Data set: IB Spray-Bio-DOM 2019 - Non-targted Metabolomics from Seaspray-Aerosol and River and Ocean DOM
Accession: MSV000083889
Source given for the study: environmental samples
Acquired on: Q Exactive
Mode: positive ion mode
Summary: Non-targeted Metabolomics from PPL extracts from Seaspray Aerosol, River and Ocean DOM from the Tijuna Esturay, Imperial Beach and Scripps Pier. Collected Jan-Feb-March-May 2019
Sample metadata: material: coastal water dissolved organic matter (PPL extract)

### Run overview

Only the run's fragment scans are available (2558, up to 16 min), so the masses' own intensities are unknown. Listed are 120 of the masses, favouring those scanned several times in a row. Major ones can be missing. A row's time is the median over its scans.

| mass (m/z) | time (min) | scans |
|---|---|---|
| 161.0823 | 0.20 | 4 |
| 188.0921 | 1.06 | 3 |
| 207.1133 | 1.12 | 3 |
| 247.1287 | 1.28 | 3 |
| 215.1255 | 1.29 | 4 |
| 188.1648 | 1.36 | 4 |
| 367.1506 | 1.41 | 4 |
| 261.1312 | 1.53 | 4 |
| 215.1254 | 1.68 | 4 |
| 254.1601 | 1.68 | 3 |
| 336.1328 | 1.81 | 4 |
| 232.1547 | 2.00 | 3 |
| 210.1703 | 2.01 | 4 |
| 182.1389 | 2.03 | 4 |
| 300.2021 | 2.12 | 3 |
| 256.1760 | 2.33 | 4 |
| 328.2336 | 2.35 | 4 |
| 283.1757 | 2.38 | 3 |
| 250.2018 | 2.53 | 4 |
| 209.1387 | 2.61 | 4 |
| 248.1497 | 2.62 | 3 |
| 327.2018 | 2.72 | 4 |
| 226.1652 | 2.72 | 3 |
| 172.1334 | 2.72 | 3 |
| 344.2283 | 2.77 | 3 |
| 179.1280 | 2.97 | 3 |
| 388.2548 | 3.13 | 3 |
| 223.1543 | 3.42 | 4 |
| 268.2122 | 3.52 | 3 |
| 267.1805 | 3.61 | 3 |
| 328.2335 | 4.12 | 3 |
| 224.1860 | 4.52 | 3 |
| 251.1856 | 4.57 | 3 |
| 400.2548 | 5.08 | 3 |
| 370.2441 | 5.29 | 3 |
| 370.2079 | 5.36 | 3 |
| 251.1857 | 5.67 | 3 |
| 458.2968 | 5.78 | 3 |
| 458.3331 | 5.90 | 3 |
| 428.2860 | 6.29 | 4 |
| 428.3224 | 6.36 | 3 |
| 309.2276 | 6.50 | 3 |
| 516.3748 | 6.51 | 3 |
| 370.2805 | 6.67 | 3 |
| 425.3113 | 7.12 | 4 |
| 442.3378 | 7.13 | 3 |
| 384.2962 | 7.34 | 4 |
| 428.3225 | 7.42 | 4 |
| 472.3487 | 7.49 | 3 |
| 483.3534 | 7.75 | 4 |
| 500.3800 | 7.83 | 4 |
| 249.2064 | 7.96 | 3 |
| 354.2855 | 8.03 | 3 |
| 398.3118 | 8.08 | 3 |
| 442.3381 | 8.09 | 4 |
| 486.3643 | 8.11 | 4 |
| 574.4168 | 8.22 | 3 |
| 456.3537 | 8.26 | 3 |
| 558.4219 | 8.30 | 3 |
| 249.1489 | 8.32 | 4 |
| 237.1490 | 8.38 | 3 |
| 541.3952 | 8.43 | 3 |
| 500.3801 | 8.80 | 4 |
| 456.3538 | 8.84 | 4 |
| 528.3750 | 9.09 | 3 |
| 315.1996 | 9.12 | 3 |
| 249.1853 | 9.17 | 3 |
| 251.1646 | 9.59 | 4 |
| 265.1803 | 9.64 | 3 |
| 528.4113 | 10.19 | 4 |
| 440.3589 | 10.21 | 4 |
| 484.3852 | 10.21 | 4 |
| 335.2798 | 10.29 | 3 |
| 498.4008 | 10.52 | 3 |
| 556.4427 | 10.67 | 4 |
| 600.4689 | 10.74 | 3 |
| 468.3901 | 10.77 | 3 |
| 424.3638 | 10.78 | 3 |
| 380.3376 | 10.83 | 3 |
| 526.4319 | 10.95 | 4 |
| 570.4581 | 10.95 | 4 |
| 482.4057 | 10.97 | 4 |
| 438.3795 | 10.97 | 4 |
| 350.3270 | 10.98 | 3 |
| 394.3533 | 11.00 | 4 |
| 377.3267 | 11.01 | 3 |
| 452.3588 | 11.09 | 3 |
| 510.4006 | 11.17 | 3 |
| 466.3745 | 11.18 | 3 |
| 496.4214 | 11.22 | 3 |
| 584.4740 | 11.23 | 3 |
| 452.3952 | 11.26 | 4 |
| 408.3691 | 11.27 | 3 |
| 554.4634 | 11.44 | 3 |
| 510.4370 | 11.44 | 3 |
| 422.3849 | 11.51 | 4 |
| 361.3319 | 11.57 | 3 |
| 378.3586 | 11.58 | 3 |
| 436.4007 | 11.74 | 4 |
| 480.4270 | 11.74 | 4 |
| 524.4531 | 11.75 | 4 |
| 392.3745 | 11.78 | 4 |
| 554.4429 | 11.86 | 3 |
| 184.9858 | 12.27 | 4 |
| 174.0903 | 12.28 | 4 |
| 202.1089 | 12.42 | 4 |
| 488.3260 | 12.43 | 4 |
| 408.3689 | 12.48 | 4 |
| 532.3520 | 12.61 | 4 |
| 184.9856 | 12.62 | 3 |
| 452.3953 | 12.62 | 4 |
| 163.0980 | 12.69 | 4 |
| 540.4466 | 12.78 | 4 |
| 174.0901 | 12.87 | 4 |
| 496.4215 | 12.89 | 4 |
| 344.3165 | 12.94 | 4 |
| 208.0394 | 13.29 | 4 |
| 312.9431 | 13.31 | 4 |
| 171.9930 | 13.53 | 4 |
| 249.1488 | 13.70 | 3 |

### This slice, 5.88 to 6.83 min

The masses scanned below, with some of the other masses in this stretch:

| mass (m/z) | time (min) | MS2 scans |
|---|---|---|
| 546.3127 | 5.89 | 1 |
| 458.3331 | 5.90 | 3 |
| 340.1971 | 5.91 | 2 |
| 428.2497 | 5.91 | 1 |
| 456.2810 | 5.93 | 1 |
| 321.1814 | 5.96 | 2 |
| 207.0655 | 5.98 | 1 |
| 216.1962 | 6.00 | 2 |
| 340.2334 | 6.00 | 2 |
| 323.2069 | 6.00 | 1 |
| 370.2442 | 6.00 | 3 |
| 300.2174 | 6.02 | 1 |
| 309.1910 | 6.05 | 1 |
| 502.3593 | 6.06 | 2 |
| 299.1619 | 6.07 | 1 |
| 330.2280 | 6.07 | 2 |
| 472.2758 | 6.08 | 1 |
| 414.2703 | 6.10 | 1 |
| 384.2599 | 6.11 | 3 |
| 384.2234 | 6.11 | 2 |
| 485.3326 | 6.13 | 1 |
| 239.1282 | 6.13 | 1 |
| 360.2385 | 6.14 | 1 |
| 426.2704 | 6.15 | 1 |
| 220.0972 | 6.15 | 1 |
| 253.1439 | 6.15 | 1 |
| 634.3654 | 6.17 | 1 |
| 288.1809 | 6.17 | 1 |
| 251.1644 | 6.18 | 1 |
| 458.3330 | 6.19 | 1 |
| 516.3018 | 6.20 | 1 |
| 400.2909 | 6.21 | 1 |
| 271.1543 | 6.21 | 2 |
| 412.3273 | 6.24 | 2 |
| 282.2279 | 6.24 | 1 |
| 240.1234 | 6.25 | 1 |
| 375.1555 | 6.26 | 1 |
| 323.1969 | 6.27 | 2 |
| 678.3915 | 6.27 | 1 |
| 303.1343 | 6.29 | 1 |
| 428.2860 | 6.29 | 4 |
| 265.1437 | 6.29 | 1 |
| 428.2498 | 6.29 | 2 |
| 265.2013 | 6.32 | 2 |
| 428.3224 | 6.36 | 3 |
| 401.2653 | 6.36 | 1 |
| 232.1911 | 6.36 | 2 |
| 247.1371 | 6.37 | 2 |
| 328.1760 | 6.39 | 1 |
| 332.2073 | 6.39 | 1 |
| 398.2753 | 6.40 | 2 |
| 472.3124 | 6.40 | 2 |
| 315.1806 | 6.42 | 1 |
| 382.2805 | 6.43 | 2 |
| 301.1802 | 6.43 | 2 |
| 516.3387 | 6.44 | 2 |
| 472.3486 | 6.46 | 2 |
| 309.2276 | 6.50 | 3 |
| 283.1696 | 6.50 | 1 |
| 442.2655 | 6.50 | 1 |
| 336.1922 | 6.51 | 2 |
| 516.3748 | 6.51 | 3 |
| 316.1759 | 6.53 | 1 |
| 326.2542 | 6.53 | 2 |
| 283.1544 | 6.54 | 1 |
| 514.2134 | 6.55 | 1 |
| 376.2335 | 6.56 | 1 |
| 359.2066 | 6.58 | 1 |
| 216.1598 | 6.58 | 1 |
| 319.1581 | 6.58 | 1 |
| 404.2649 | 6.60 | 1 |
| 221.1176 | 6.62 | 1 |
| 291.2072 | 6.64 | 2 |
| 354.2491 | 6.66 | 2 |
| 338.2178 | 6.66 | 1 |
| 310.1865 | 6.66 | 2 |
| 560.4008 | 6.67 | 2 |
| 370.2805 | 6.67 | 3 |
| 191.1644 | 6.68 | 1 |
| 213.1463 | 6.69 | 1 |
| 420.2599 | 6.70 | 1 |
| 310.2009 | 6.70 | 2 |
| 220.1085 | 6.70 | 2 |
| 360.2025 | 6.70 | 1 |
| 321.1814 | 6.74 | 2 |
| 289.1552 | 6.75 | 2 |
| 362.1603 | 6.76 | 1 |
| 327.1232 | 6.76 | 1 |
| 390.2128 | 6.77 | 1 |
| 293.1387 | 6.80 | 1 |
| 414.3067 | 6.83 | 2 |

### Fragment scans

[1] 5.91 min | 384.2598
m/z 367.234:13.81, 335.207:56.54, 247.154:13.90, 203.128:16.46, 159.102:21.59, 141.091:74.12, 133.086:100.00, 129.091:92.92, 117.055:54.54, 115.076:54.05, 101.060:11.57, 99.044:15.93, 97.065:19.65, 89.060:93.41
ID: Likely formula C17H34O8 ([M+NH4]+, ion C17H38NO8+). (p = 0.99).
Fragment ions:
  89.060 = C4H9O2+
  97.065 = C6H9O+
  99.044 = C5H7O2+
  101.060 = C5H9O2+
  115.076 = C6H11O2+
  117.055 = C5H9O3+
  129.091 = C7H13O2+
  141.091 = C8H13O2+
  159.102 = C8H15O3+
  203.128 = C10H19O4+
  335.207 = C16H31O7+
  367.234 = C17H35O8+ (loss of NH3)

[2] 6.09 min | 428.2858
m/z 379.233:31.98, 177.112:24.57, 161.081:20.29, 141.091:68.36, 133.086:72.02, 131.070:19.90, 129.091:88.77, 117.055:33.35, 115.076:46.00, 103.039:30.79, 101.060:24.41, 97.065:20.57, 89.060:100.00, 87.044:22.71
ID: Likely formula C19H38O9 ([M+NH4]+, ion C19H42NO9+). (p = 0.99).
Fragment ions:
  87.044 = C4H7O2+
  89.060 = C4H9O2+
  97.065 = C6H9O+
  101.060 = C5H9O2+
  103.039 = C4H7O3+
  115.076 = C6H11O2+
  117.055 = C5H9O3+
  129.091 = C7H13O2+
  131.070 = C6H11O3+
  141.091 = C8H13O2+
  161.081 = C7H13O4+
  177.112 = C8H17O4+
  379.233 = C18H35O8+

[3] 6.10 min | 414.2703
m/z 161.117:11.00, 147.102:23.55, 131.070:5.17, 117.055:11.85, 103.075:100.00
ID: Likely formula C18H36O9 ([M+NH4]+, ion C18H40NO9+). (p = 0.82).
Ranked candidates for C18H36O9 [M+NH4]+:
  0.18 CCOC(=O)CCOCCOCCOCCOCCOCCOCCOC
  0.05 COCCOCCOCCOCCOCCOCCOCCOCCC=O
  0.04 COCCOCCOCCOCCOCCOCCOCCOCC1CO1
  0.73 none of these
Fragment ions:
  103.075 = C5H11O2+
  117.055 = C5H9O3+
  131.070 = C6H11O3+
  147.102 = C7H15O3+
  161.117 = C8H17O3+

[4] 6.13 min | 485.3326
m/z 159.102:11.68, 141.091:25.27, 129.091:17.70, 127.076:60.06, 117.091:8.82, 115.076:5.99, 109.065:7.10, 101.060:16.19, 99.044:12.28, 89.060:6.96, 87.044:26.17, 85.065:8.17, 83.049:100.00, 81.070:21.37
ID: Likely formula C23H48O10 ([M+H]+, ion C23H49O10+). (p = 0.93).
Fragment ions:
  81.070 = C6H9+
  83.049 = C5H7O+
  85.065 = C5H9O+
  87.044 = C4H7O2+
  89.060 = C4H9O2+
  99.044 = C5H7O2+
  101.060 = C5H9O2+
  109.065 = C7H9O+
  115.076 = C6H11O2+
  117.091 = C6H13O2+
  127.076 = C7H11O2+
  129.091 = C7H13O2+
  141.091 = C8H13O2+
  159.102 = C8H15O3+

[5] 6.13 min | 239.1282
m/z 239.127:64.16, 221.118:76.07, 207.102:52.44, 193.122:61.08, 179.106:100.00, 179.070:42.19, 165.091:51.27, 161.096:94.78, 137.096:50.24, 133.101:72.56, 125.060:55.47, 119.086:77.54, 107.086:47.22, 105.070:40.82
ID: Likely formula C13H18O4 ([M+H]+, ion C13H19O4+). (p = 0.82).
Fragment ions:
  105.070 = C8H9+ (loss of C5H10O4)
  107.086 = C8H11+ (loss of C5H8O4)
  119.086 = C9H11+ (loss of C4H8O4)
  125.060 = C7H9O2+ (loss of C6H10O2)
  137.096 = C9H13O+ (loss of C4H6O3)
  161.096 = C11H13O+ (loss of C2H6O3)
  165.091 = C10H13O2+ (loss of C3H6O2)
  179.070 = C10H11O3+ (loss of C3H8O)
  179.106 = C11H15O2+ (loss of C2H4O2)
  193.122 = C12H17O2+ (loss of CH2O2)
  207.102 = C12H15O3+ (loss of CH4O)
  221.118 = C13H17O3+ (loss of H2O)
  239.127 = C13H19O4+ precursor

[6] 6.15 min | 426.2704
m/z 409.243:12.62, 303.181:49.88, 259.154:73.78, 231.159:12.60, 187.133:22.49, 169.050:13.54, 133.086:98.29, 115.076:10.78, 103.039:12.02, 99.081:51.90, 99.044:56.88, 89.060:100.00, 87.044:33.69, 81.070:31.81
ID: Likely formula C19H36O9 ([M+NH4]+, ion C19H40NO9+). (p = 0.90).
Fragment ions:
  81.070 = C6H9+
  87.044 = C4H7O2+
  89.060 = C4H9O2+
  99.044 = C5H7O2+
  99.081 = C6H11O+
  103.039 = C4H7O3+
  115.076 = C6H11O2+
  169.050 = C8H9O4+
  187.133 = C10H19O3+
  231.159 = C12H23O4+ (loss of C7H17NO5)
  409.243 = C19H37O9+ (loss of NH3)

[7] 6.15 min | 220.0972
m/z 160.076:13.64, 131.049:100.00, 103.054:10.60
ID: Composition C12H14NO3+; not identified further. (p = 1.00).
Fragment ions:
  103.054 = C8H7+ (loss of C4H7NO3)
  131.049 = C9H7O+ (loss of C3H7NO2)
  160.076 = C10H10NO+ (loss of C2H4O2)

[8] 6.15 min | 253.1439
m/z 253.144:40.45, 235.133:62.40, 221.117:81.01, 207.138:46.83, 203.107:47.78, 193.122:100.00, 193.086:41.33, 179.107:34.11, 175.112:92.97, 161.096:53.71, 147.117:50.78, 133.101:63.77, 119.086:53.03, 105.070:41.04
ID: Likely formula C14H20O4 ([M+H]+, ion C14H21O4+). (p = 0.77).
Fragment ions:
  105.070 = C8H9+ (loss of C6H12O4)
  119.086 = C9H11+ (loss of C5H10O4)
  147.117 = C11H15+ (loss of C3H6O4)
  161.096 = C11H13O+ (loss of C3H8O3)
  175.112 = C12H15O+ (loss of C2H6O3)
  179.107 = C11H15O2+ (loss of C3H6O2)
  193.086 = C11H13O3+ (loss of C3H8O)
  193.122 = C12H17O2+ (loss of C2H4O2)
  203.107 = C13H15O2+
  207.138 = C13H19O2+ (loss of CH2O2)
  221.117 = C13H17O3+ (loss of CH4O)
  235.133 = C14H19O3+ (loss of H2O)
  253.144 = C14H21O4+ precursor

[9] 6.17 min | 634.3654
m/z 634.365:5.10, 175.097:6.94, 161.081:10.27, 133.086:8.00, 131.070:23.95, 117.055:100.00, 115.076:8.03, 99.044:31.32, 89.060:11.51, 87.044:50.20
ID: Likely formula C27H52O15 ([M+NH4]+, ion C27H56NO15+). (p = 0.98).
Ranked candidates for C27H52O15 [M+NH4]+:
  0.23 COC(=O)CCOCCOCCOCCOCCOCCOCCOCCOCCOCCOCCOCCC(=O)O
  0.20 COC(=O)CCOCCOCCOCCOCCOCCOCCOCCOCCOCCOCCOCC(=O)OC
  0.06 CC(=O)OCCOCCOCCOCCOCCOCCOCCOCCOCCOCCOCCOCCC(=O)O
  0.51 none of these
Fragment ions:
  87.044 = C4H7O2+
  89.060 = C4H9O2+
  99.044 = C5H7O2+
  115.076 = C6H11O2+
  117.055 = C5H9O3+
  131.070 = C6H11O3+
  161.081 = C7H13O4+
  175.097 = C8H15O4+
  634.365 = C27H56NO15+ precursor

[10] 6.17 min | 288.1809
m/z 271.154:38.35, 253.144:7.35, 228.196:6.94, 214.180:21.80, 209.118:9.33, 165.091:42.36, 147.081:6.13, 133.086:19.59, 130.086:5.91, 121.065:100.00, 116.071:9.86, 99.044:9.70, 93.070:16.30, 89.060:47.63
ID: Composition C14H26NO5+; not identified further. (p = 1.00).
Fragment ions:
  89.060 = C4H9O2+ (loss of C10H17NO3)
  93.070 = C7H9+ (loss of C7H17NO5)
  99.044 = C5H7O2+ (loss of C9H19NO3)
  121.065 = C8H9O+
  147.081 = C10H11O+
  209.118 = C12H17O3+
  214.180 = C12H24NO2+ (loss of C2H2O3)
  253.144 = C14H21O4+ (loss of H2O + NH3)
  271.154 = C14H23O5+ (loss of NH3)

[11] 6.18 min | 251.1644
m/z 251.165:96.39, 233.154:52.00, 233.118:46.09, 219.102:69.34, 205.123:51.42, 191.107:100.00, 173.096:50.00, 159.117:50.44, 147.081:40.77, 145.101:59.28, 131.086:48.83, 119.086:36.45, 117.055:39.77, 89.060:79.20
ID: Composition C15H23O3+; not identified further. (p = 1.00).
Fragment ions:
  117.055 = C5H9O3+ (loss of C10H14)
  119.086 = C9H11+ (loss of C6H12O3)
  131.086 = C10H11+ (loss of C5H12O3)
  145.101 = C11H13+ (loss of C4H10O3)
  147.081 = C10H11O+ (loss of C5H12O2)
  159.117 = C12H15+ (loss of C3H8O3)
  173.096 = C12H13O+
  191.107 = C12H15O2+ (loss of C3H8O)
  205.123 = C13H17O2+ (loss of C2H6O)
  233.154 = C15H21O2+ (loss of H2O)
  251.165 = C15H23O3+ precursor

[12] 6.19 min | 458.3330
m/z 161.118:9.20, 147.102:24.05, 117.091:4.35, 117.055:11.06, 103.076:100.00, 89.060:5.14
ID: Likely formula C21H44O9 ([M+NH4]+, ion C21H48NO9+). (p = 0.99).
Fragment ions:
  89.060 = C4H9O2+
  103.076 = C5H11O2+
  117.055 = C5H9O3+
  117.091 = C6H13O2+
  147.102 = C7H15O3+
  161.118 = C8H17O3+

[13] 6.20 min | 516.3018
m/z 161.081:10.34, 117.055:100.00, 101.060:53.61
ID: Likely formula C22H42O12 ([M+NH4]+, ion C22H46NO12+). (p = 0.98).
Ranked candidates for C22H42O12 [M+NH4]+:
  0.06 CCOC(=O)CCOCCOCCOCCOCCOCCOCCOCCOCC(=O)OC
  0.05 COC(=O)COCCOCCOCCOCCOCCOCCOCCOCCOCC(C)=O (in silico)
  0.03 COC(=O)CCCOCCOCCOCCOCCOCCOCCOCCOCC(=O)OC (in silico)
  0.86 none of these
Fragment ions:
  101.060 = C5H9O2+
  117.055 = C5H9O3+
  161.081 = C7H13O4+

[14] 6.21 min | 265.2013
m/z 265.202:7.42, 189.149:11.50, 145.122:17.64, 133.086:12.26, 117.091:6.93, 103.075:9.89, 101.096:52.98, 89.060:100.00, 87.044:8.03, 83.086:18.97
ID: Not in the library, but it fragments like Tetraethyleneglycol monobutyl ether (CCCCOCCOCCOCCOCCO) offset by +14.0157 = +CH2. Ion C13H29O5+, neutral C13H28O5. The link is tentative.
Fragment ions:
  83.086 = C6H11+
  87.044 = C4H7O2+
  89.060 = C4H9O2+ (loss of C9H20O3)
  101.096 = C6H13O+ (loss of C7H16O4)
  103.075 = C5H11O2+ (loss of C8H18O3)
  117.091 = C6H13O2+ (loss of C7H16O3)
  145.122 = C8H17O2+ (loss of C5H12O3)
  265.202 = C13H29O5+ precursor

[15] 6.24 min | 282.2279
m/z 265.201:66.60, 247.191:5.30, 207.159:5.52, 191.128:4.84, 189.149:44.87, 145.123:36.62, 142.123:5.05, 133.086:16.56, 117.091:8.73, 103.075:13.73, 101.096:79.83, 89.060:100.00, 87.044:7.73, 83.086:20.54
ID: Likely formula C13H28O5 ([M+NH4]+, ion C13H32NO5+). (p = 0.99).
Ranked candidates for C13H28O5 [M+NH4]+:
  0.18 1-[2-[2-(2-butoxyethoxy)ethoxy]ethoxy]propan-2-ol, CCCCOCCOCCOCCOCC(C)O
  0.05 3-[2-[2-(2-butoxyethoxy)ethoxy]ethoxy]propan-1-ol, CCCCOCCOCCOCCOCCCO (in silico)
  0.77 none of these
Fragment ions:
  83.086 = C6H11+
  87.044 = C4H7O2+
  89.060 = C4H9O2+
  101.096 = C6H13O+
  103.075 = C5H11O2+
  117.091 = C6H13O2+
  145.123 = C8H17O2+
  189.149 = C10H21O3+
  207.159 = C10H23O4+ (loss of C3H9NO)
  247.191 = C13H27O4+ (loss of H2O + NH3)
  265.201 = C13H29O5+ (loss of NH3)

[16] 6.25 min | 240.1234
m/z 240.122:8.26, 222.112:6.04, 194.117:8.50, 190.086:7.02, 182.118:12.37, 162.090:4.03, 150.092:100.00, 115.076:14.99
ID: Likely formula C12H17NO4 ([M+H]+, ion C12H18NO4+). (p = 1.00).
Fragment ions:
  115.076 = C6H11O2+ (loss of C6H7NO2)
  150.092 = C9H12NO+ (loss of C3H6O3)
  182.118 = C10H16NO2+ (loss of C2H2O2)
  190.086 = C11H12NO2+
  194.117 = C11H16NO2+ (loss of CH2O2)
  222.112 = C12H16NO3+ (loss of H2O)
  240.122 = C12H18NO4+ precursor

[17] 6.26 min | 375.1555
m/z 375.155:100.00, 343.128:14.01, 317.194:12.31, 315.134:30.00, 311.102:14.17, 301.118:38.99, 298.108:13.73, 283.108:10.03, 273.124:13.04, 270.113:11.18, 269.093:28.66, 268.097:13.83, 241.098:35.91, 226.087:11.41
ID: Likely formula C19H22N2O6 ([M+H]+, ion C19H23N2O6+). (p = 0.93).
Fragment ions:
  226.087 = C14H12NO2+ (loss of C5H11NO4)
  241.098 = C14H13N2O2+ (loss of C5H10O4)
  268.097 = C16H14NO3+ (loss of C3H9NO3)
  269.093 = C15H13N2O3+ (loss of C4H10O3)
  270.113 = C16H16NO3+ (loss of C3H7NO3)
  273.124 = C15H17N2O3+ (loss of C4H6O3)
  283.108 = C16H15N2O3+ (loss of C3H8O3)
  298.108 = C17H16NO4+ (loss of C2H7NO2)
  301.118 = C16H17N2O4+ (loss of C3H6O2)
  315.134 = C17H19N2O4+ (loss of C2H4O2)
  375.155 = C19H23N2O6+ precursor

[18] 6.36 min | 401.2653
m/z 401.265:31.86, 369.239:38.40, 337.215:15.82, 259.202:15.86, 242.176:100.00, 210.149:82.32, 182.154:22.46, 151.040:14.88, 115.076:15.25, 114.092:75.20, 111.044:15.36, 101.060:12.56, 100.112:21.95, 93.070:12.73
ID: Mass differences fit CH4O to 369.239. Tentative formulas, best first: C20H37N2O6+, score 0.68. Top candidate: [M+H]+ of C20H36N2O6. Under C20H37N2O6+: assigned ions: 369.239 C19H33N2O5+, 259.202 C13H27N2O3+, 242.176 C13H24NO3+, 210.149 C12H20NO2+, 182.154 C11H20NO+, 151.040 C8H7O3+, 115.076 C6H11O2+, 114.092 C6H12NO+, 111.044 C6H7O2+, 101.060 C5H9O2+, 100.112 C6H14N+, 93.070 C7H9+. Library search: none.

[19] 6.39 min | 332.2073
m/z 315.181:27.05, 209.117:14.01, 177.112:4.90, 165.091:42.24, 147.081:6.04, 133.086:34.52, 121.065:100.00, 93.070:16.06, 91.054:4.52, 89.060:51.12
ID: [M+NH4]+ of C16H26O6, probably 2-[2-[2-[2-(2-phenoxyethoxy)ethoxy]ethoxy]ethoxy]ethanol, OCCOCCOCCOCCOCCOc1ccccc1. (p = 0.76).
Ranked candidates for C16H26O6 [M+NH4]+:
  0.76 2-[2-[2-[2-(2-phenoxyethoxy)ethoxy]ethoxy]ethoxy]ethanol, OCCOCCOCCOCCOCCOc1ccccc1
  0.24 none of these
Fragment ions:
  89.060 = C4H9O2+
  91.054 = C7H7+
  93.070 = C7H9+
  121.065 = C8H9O+
  147.081 = C10H11O+
  165.091 = C10H13O2+
  177.112 = C8H17O4+ (loss of C8H13NO2)
  315.181 = C16H27O6+ (loss of NH3)

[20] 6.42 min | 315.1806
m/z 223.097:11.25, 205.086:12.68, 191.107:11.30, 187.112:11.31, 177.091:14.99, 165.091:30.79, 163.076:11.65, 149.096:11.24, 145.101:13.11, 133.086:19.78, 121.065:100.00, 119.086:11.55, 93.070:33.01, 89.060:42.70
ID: Comes out with scan 19, and together they fit one molecule, C16H26O6, as [M+NH4]+ there and [M+H]+ here. That would make the ion C16H27O6+.
Fragment ions:
  89.060 = C4H9O2+
  93.070 = C7H9+
  119.086 = C9H11+ (loss of C7H16O6)
  121.065 = C8H9O+ (loss of C8H18O5)
  145.101 = C11H13+
  149.096 = C10H13O+ (loss of C6H14O5)
  163.076 = C10H11O2+
  165.091 = C10H13O2+ (loss of C6H14O4)
  187.112 = C13H15O+

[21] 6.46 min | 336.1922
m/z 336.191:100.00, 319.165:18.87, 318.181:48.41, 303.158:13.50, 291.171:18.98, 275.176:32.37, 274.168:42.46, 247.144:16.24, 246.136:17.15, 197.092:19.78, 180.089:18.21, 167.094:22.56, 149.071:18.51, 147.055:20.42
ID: Likely formula C17H25N3O4 ([M+H]+, ion C17H26N3O4+). (p = 0.76).
Fragment ions:
  147.055 = C8H7N2O+ (loss of C9H19NO3)
  149.071 = C8H9N2O+ (loss of C9H17NO3)
  167.094 = C9H13NO2+•
  180.089 = C9H12N2O2+•
  197.092 = C9H13N2O3+ (loss of C8H13NO)
  246.136 = C14H18N2O2+•
  247.144 = C14H19N2O2+ (loss of C3H7NO2)
  274.168 = C16H22N2O2+•
  275.176 = C16H23N2O2+ (loss of CH3NO2)
  291.171 = C16H23N2O3+ (loss of CH3NO)
  303.158 = C16H21N3O3+•
  318.181 = C17H24N3O3+ (loss of H2O)
  319.165 = C17H23N2O4+ (loss of NH3)
  336.191 = C17H26N3O4+ precursor

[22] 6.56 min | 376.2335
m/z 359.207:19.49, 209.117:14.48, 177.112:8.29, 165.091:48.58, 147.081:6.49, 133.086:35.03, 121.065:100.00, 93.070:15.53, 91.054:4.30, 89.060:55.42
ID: [M+NH4]+ of C18H30O7, probably OCCOCCOCCOCCOCCOCCOc1ccccc1. (p = 0.78).
Ranked candidates for C18H30O7 [M+NH4]+:
  0.78 OCCOCCOCCOCCOCCOCCOc1ccccc1
  0.22 none of these
Fragment ions:
  89.060 = C4H9O2+
  91.054 = C7H7+
  93.070 = C7H9+
  121.065 = C8H9O+
  147.081 = C10H11O+
  165.091 = C10H13O2+
  177.112 = C8H17O4+ (loss of C10H17NO3)
  359.207 = C18H31O7+ (loss of NH3)

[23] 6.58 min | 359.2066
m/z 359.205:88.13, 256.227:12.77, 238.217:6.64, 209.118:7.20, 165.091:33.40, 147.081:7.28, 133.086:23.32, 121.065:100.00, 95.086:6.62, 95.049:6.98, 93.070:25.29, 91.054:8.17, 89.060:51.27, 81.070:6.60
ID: Elutes with scan 22, and together they fit one molecule, C18H30O7, as [M+NH4]+ there and [M+H]+ here. Without that clue: Tentative formulas, best first: C18H31O7+, score 0.72. Under C18H31O7+: fragments: 209.118 C12H17O3+, 165.091 C10H13O2+, 147.081 C10H11O+, 121.065 C8H9O+, 95.086 C7H11+, 95.049 C6H7O+, 93.070 C7H9+, 91.054 C7H7+, 89.060 C4H9O2+, 81.070 C6H9+. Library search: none.

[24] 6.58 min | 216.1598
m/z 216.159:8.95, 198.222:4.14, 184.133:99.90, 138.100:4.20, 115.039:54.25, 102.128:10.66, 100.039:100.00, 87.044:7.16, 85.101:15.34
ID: [M+H]+ of C11H21NO3; a weak lead is methyl 4-(hexylamino)-4-oxobutanoate, CCCCCCNC(=O)CCC(=O)OC or something close to it. (p = 0.50).
Ranked candidates for C11H21NO3 [M+H]+:
  0.16 methyl 4-(hexylamino)-4-oxobutanoate, CCCCCCNC(=O)CCC(=O)OC
  0.84 none of these
Fragment ions:
  85.101 = C6H13+ (loss of C5H9NO3)
  87.044 = C4H7O2+ (loss of C7H15NO)
  100.039 = C4H6NO2+ (loss of C7H16O)
  102.128 = C6H16N+ (loss of C5H6O3)
  115.039 = C5H7O3+ (loss of C6H15N)
  184.133 = C10H18NO2+ (loss of CH4O)
  216.159 = C11H22NO3+ precursor

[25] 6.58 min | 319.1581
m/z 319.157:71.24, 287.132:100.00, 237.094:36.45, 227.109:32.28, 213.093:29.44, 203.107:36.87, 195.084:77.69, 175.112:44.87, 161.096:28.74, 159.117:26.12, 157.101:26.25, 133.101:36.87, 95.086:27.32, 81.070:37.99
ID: Tentative composition C15H27O5S+. (p = 0.53).
Fragment ions:
  81.070 = C6H9+
  95.086 = C7H11+
  157.101 = C12H13+
  159.117 = C12H15+
  161.096 = C11H13O+
  175.112 = C12H15O+
  203.107 = C13H15O2+
  227.109 = C12H19O2S+ (loss of C3H8O3)
  237.094 = C13H17O2S+
  287.132 = C14H23O4S+ (loss of CH4O)
  319.157 = C15H27O5S+ precursor

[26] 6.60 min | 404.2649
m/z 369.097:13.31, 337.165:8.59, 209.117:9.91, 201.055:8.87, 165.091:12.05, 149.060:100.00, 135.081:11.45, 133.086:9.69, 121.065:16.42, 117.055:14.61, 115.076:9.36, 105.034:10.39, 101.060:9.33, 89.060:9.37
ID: Likely formula C20H34O7 ([M+NH4]+, ion C20H38NO7+). This scan alone may not settle the call. (p = 0.73).
Ranked candidates for C20H34O7 [M+NH4]+:
  0.14 CCOCCOCCOCCOCCOCCOCCOc1ccccc1
  0.86 none of these
Fragment ions:
  89.060 = C4H9O2+
  101.060 = C5H9O2+
  105.034 = C7H5O+
  115.076 = C6H11O2+
  117.055 = C5H9O3+
  121.065 = C8H9O+
  135.081 = C9H11O+
  149.060 = C9H9O2+
  165.091 = C10H13O2+
  201.055 = C12H9O3+
  209.117 = C12H17O3+

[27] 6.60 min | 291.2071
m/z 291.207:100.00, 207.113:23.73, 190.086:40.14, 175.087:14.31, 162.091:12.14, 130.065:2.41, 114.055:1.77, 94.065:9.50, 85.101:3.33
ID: Likely formula C17H26N2O2 ([M+H]+, ion C17H27N2O2+). (p = 0.86).
Fragment ions:
  85.101 = C6H13+
  94.065 = C6H8N+ (loss of C11H19NO2)
  114.055 = C5H8NO2+ (loss of C12H19N)
  130.065 = C9H8N+ (loss of C8H19NO2)
  162.091 = C10H12NO+ (loss of C7H15NO)
  175.087 = C10H11N2O+ (loss of C7H16O)
  190.086 = C11H12NO2+ (loss of C6H15N)
  207.113 = C11H15N2O2+ (loss of C6H12)
  291.207 = C17H27N2O2+ precursor

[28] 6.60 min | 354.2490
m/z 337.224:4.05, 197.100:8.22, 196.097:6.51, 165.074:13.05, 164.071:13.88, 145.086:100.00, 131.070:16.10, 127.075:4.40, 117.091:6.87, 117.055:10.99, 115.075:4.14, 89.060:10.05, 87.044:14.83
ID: Likely formula C16H32O7 ([M+NH4]+, ion C16H36NO7+). (p = 0.81).
Fragment ions:
  87.044 = C4H7O2+
  89.060 = C4H9O2+
  115.075 = C6H11O2+
  117.055 = C5H9O3+
  117.091 = C6H13O2+
  127.075 = C7H11O2+
  131.070 = C6H11O3+
  145.086 = C7H13O3+
  164.071 = C9H10NO2+

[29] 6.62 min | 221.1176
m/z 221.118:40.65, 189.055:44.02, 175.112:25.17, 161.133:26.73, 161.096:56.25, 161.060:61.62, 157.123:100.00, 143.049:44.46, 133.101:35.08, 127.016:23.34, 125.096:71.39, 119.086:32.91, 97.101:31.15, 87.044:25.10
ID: Composition C13H17O3+; not identified further. (p = 0.98).
Fragment ions:
  87.044 = C4H7O2+ (loss of C9H10O)
  97.101 = C7H13+ (loss of C6H4O3)
  119.086 = C9H11+ (loss of C4H6O3)
  125.096 = C8H13O+ (loss of C5H4O2)
  143.049 = C10H7O+
  161.060 = C10H9O2+ (loss of C3H8O)
  161.096 = C11H13O+ (loss of C2H4O2)
  175.112 = C12H15O+ (loss of CH2O2)
  221.118 = C13H17O3+ precursor

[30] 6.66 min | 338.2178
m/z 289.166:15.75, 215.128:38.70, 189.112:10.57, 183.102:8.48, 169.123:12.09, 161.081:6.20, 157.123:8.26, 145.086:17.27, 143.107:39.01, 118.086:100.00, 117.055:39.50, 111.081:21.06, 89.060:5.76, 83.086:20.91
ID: Tentative composition C15H32NO7+. (p = 0.71).
Fragment ions:
  83.086 = C6H11+
  89.060 = C4H9O2+
  111.081 = C7H11O+
  117.055 = C5H9O3+
  143.107 = C8H15O2+ (loss of C7H17NO5)
  145.086 = C7H13O3+ (loss of C8H19NO4)
  157.123 = C9H17O2+ (loss of C6H15NO5)
  161.081 = C7H13O4+ (loss of C8H19NO3)
  169.123 = C10H17O2+
  183.102 = C10H15O3+
  189.112 = C9H17O4+ (loss of C6H15NO3)
  289.166 = C14H25O6+

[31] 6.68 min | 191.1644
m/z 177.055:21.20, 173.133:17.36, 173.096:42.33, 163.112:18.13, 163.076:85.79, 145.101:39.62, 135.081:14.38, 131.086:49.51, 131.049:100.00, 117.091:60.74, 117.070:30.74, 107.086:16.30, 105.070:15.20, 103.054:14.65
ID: Likely formula C10H22O3 ([M+H]+, ion C10H23O3+). Much of the strong signal is not assigned to this ion.

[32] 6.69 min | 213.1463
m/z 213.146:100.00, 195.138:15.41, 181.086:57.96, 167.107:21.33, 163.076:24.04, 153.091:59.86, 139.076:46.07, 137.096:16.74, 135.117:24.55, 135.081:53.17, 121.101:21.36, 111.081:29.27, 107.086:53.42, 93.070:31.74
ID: Appears at about the same time as scan 31, and the two masses fit one molecule, C10H22O3, as [M+H]+ there and [M+Na]+ here. So this ion is probably C10H22NaO3+.

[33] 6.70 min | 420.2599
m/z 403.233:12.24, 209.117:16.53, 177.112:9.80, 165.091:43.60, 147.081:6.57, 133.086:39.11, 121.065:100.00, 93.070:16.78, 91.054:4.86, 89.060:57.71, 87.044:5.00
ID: [M+NH4]+ of C20H34O8, probably OCCOCCOCCOCCOCCOCCOCCOc1ccccc1. (p = 0.78).
Ranked candidates for C20H34O8 [M+NH4]+:
  0.78 OCCOCCOCCOCCOCCOCCOCCOc1ccccc1
  0.22 none of these
Fragment ions:
  87.044 = C4H7O2+
  89.060 = C4H9O2+
  91.054 = C7H7+
  93.070 = C7H9+
  121.065 = C8H9O+
  147.081 = C10H11O+
  165.091 = C10H13O2+
  177.112 = C8H17O4+
  209.117 = C12H17O3+
  403.233 = C20H35O8+ (loss of NH3)

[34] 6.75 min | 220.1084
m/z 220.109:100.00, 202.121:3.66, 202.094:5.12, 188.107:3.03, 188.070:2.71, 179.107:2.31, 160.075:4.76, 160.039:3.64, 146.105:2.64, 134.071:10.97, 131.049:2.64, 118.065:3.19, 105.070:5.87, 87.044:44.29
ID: Likely formula C11H13N3O2 ([M+H]+, ion C11H14N3O2+). (p = 0.95).
Fragment ions:
  87.044 = C4H7O2+ (loss of C7H7N3)
  105.070 = C8H9+ (loss of C3H5N3O2)
  118.065 = C8H8N+ (loss of C3H6N2O2)
  131.049 = C9H7O+ (loss of C2H7N3O)
  134.071 = C7H8N3+ (loss of C4H6O2)
  160.039 = C9H6NO2+ (loss of C2H8N2)
  220.109 = C11H14N3O2+ precursor

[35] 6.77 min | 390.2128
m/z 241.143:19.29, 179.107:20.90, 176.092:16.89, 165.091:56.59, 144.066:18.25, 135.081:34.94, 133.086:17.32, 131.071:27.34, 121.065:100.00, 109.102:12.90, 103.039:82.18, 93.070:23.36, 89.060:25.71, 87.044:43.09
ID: Composition C18H32NO8+; not identified further. (p = 1.00).
Fragment ions:
  87.044 = C4H7O2+
  89.060 = C4H9O2+
  93.070 = C7H9+
  103.039 = C4H7O3+
  109.102 = C8H13+
  121.065 = C8H9O+
  131.071 = C6H11O3+
  135.081 = C9H11O+
  165.091 = C10H13O2+
  176.092 = C7H14NO4+
  179.107 = C11H15O2+
  241.143 = C13H21O4+ (loss of C5H11NO4)

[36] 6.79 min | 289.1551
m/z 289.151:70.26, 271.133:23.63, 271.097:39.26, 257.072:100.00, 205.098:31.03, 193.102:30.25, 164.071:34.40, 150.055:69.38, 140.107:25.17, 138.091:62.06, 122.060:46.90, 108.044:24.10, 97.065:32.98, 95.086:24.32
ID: Low-mass fragments fit 140.107 C8H14NO+, 138.091 C8H12NO+, 122.060 C7H8NO+, 108.044 C6H6NO+, 97.065 C6H9O+, 95.086 C7H11+. Formula: undetermined. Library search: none.

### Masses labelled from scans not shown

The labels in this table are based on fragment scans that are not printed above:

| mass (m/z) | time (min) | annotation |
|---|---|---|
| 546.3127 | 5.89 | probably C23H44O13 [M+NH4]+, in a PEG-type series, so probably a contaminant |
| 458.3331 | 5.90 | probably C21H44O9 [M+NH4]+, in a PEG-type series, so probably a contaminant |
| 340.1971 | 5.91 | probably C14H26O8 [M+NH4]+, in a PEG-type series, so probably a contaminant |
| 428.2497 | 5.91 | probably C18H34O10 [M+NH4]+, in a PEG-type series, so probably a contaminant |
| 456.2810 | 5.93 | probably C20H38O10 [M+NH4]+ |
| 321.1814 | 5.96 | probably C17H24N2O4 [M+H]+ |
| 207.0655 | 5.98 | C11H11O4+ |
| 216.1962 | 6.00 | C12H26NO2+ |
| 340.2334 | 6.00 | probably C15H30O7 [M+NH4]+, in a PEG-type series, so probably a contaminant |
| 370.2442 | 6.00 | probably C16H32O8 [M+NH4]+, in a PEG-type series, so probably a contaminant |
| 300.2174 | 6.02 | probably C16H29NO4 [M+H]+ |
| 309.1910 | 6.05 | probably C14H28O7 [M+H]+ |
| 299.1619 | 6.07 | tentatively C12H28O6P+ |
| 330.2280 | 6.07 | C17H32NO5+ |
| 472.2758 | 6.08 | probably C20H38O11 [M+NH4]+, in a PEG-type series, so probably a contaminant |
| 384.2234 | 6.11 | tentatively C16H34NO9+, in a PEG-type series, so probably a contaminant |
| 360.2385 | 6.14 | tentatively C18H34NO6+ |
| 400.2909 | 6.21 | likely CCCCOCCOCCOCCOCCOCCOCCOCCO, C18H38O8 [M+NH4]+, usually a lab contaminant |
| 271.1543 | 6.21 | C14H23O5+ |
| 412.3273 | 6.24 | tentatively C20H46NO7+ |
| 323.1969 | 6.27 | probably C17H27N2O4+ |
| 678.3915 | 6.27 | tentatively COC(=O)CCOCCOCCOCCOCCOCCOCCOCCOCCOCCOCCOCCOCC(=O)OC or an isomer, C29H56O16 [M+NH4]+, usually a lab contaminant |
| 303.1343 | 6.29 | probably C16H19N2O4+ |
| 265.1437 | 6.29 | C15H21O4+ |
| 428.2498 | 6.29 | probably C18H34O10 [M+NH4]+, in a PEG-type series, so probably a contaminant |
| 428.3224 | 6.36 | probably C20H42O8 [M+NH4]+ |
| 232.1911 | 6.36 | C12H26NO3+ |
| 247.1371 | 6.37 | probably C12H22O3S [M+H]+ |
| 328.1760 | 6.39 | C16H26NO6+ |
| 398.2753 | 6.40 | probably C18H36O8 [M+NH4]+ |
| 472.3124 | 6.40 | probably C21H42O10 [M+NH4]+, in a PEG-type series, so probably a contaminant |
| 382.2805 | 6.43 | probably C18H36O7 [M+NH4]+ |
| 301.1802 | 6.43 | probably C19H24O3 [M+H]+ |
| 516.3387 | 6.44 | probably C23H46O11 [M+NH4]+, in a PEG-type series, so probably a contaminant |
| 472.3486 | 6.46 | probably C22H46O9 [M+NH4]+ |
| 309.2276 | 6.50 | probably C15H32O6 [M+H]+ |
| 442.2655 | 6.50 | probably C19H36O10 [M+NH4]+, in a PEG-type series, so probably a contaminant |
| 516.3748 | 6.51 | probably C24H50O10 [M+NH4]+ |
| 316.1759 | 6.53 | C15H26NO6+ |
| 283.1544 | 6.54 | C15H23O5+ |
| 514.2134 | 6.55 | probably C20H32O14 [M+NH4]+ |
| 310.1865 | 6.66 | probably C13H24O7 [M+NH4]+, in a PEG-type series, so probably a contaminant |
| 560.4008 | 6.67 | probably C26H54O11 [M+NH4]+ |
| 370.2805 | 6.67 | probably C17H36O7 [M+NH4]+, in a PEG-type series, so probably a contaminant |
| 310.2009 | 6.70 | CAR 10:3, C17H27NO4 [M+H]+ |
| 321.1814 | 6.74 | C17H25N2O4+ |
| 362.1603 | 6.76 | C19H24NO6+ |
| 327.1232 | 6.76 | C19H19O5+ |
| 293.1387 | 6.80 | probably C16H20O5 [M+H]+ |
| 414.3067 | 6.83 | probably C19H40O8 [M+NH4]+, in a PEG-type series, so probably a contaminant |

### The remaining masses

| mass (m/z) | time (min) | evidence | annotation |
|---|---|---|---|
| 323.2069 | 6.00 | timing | probably [M+H]+ of the molecule that gives 340.2334 (C15H30O7), in a PEG-type series, so probably a contaminant |
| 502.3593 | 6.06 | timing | probably [M+NH4]+ of the molecule that gives 485.3326 (C23H48O10) |
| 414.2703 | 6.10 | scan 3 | probably C18H36O9 [M+NH4]+, in a PEG-type series, so probably a contaminant |
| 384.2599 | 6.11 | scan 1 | probably C17H34O8 [M+NH4]+, in a PEG-type series, so probably a contaminant |
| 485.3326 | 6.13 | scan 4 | probably C23H48O10 [M+H]+ |
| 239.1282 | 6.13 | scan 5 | probably C13H18O4 [M+H]+ |
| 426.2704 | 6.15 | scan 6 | probably C19H36O9 [M+NH4]+ |
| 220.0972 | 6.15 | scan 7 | C12H14NO3+ |
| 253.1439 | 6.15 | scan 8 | probably C14H20O4 [M+H]+ |
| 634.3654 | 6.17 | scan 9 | probably C27H52O15 [M+NH4]+, in a PEG-type series, so probably a contaminant |
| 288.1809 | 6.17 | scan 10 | C14H26NO5+, in a PEG-type series, so probably a contaminant |
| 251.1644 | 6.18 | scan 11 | C15H23O3+ |
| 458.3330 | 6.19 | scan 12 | probably C21H44O9 [M+NH4]+, in a PEG-type series, so probably a contaminant |
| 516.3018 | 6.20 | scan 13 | probably C22H42O12 [M+NH4]+, in a PEG-type series, so probably a contaminant |
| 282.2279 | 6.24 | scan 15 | probably C13H28O5 [M+NH4]+, in a PEG-type series, so probably a contaminant |
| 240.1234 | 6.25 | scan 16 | probably C12H17NO4 [M+H]+ |
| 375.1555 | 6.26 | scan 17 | probably C19H22N2O6 [M+H]+ |
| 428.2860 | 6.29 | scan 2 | probably C19H38O9 [M+NH4]+, in a PEG-type series, so probably a contaminant |
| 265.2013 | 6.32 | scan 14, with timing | probably [M+H]+ of the molecule that gives 282.2279 (C13H28O5), in a PEG-type series, so probably a contaminant |
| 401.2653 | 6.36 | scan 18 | unknown |
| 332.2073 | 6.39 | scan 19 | likely 2-[2-[2-[2-(2-phenoxyethoxy)ethoxy]ethoxy]ethoxy]ethanol, C16H26O6 [M+NH4]+, usually a lab contaminant |
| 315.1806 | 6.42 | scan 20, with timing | probably [M+H]+ of the molecule that gives 332.2073 (C16H26O6), usually a lab contaminant |
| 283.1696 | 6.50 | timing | probably [M+H-H2O]+ of the molecule that gives 301.1802 (C19H24O3) |
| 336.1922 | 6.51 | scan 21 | probably C17H25N3O4 [M+H]+ |
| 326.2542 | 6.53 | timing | probably [M+NH4]+ of the molecule that gives 309.2276 (C15H32O6) |
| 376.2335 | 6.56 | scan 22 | likely OCCOCCOCCOCCOCCOCCOc1ccccc1, C18H30O7 [M+NH4]+, usually a lab contaminant |
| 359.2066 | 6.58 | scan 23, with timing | probably [M+H]+ of the molecule that gives 376.2335 (likely OCCOCCOCCOCCOCCOCCOc1ccccc1), usually a lab contaminant |
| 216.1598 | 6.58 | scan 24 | tentatively methyl 4-(hexylamino)-4-oxobutanoate or an isomer, C11H21NO3 [M+H]+ |
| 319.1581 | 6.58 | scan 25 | tentatively C15H27O5S+ |
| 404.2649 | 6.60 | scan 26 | probably C20H34O7 [M+NH4]+ |
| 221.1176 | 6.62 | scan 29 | C13H17O3+ |
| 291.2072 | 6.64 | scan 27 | probably C17H26N2O2 [M+H]+ |
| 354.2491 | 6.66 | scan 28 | probably C16H32O7 [M+NH4]+ |
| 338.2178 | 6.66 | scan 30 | tentatively C15H32NO7+ |
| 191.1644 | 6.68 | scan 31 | probably C10H22O3 [M+H]+ (the spectrum may be mixed), in a PEG-type series, so probably a contaminant |
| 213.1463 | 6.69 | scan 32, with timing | probably [M+Na]+ of the molecule that gives 191.1644 (C10H22O3), in a PEG-type series, so probably a contaminant |
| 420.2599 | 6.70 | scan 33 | likely OCCOCCOCCOCCOCCOCCOCCOc1ccccc1, C20H34O8 [M+NH4]+, usually a lab contaminant |
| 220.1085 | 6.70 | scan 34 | probably C11H13N3O2 [M+H]+ |
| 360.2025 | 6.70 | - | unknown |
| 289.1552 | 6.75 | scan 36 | unknown |
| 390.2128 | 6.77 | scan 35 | C18H32NO8+ |

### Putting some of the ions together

- At 6.00 min, 2 masses probably come from one molecule, C15H30O7, in a PEG-type series, so probably a contaminant: 340.2334 [M+NH4]+ and 323.2069 [M+H]+.
- At 6.13 min, 2 masses probably come from one molecule, C23H48O10: 485.3326 [M+H]+ and 502.3593 [M+NH4]+.
- At 6.24 min, 2 masses probably come from one molecule, C13H28O5, in a PEG-type series, so probably a contaminant: 282.2279 [M+NH4]+ and 265.2013 [M+H]+.
- At 6.39 min, 2 masses probably come from one molecule, likely 2-[2-[2-[2-(2-phenoxyethoxy)ethoxy]ethoxy]ethoxy]ethanol (C16H26O6), usually a lab contaminant: 332.2073 [M+NH4]+ and 315.1806 [M+H]+.
- At 6.43 min, 2 masses probably come from one molecule, C19H24O3: 301.1802 [M+H]+ and 283.1696 [M+H-H2O]+.
- At 6.50 min, 2 masses probably come from one molecule, C15H32O6: 309.2276 [M+H]+ and 326.2542 [M+NH4]+.
- At 6.56 min, 2 masses probably come from one molecule, likely OCCOCCOCCOCCOCCOCCOc1ccccc1 (C18H30O7), usually a lab contaminant: 376.2335 [M+NH4]+ and 359.2066 [M+H]+.
- At 6.68 min, 2 masses probably come from one molecule, C10H22O3, in a PEG-type series, so probably a contaminant: 191.1644 [M+H]+ and 213.1463 [M+Na]+.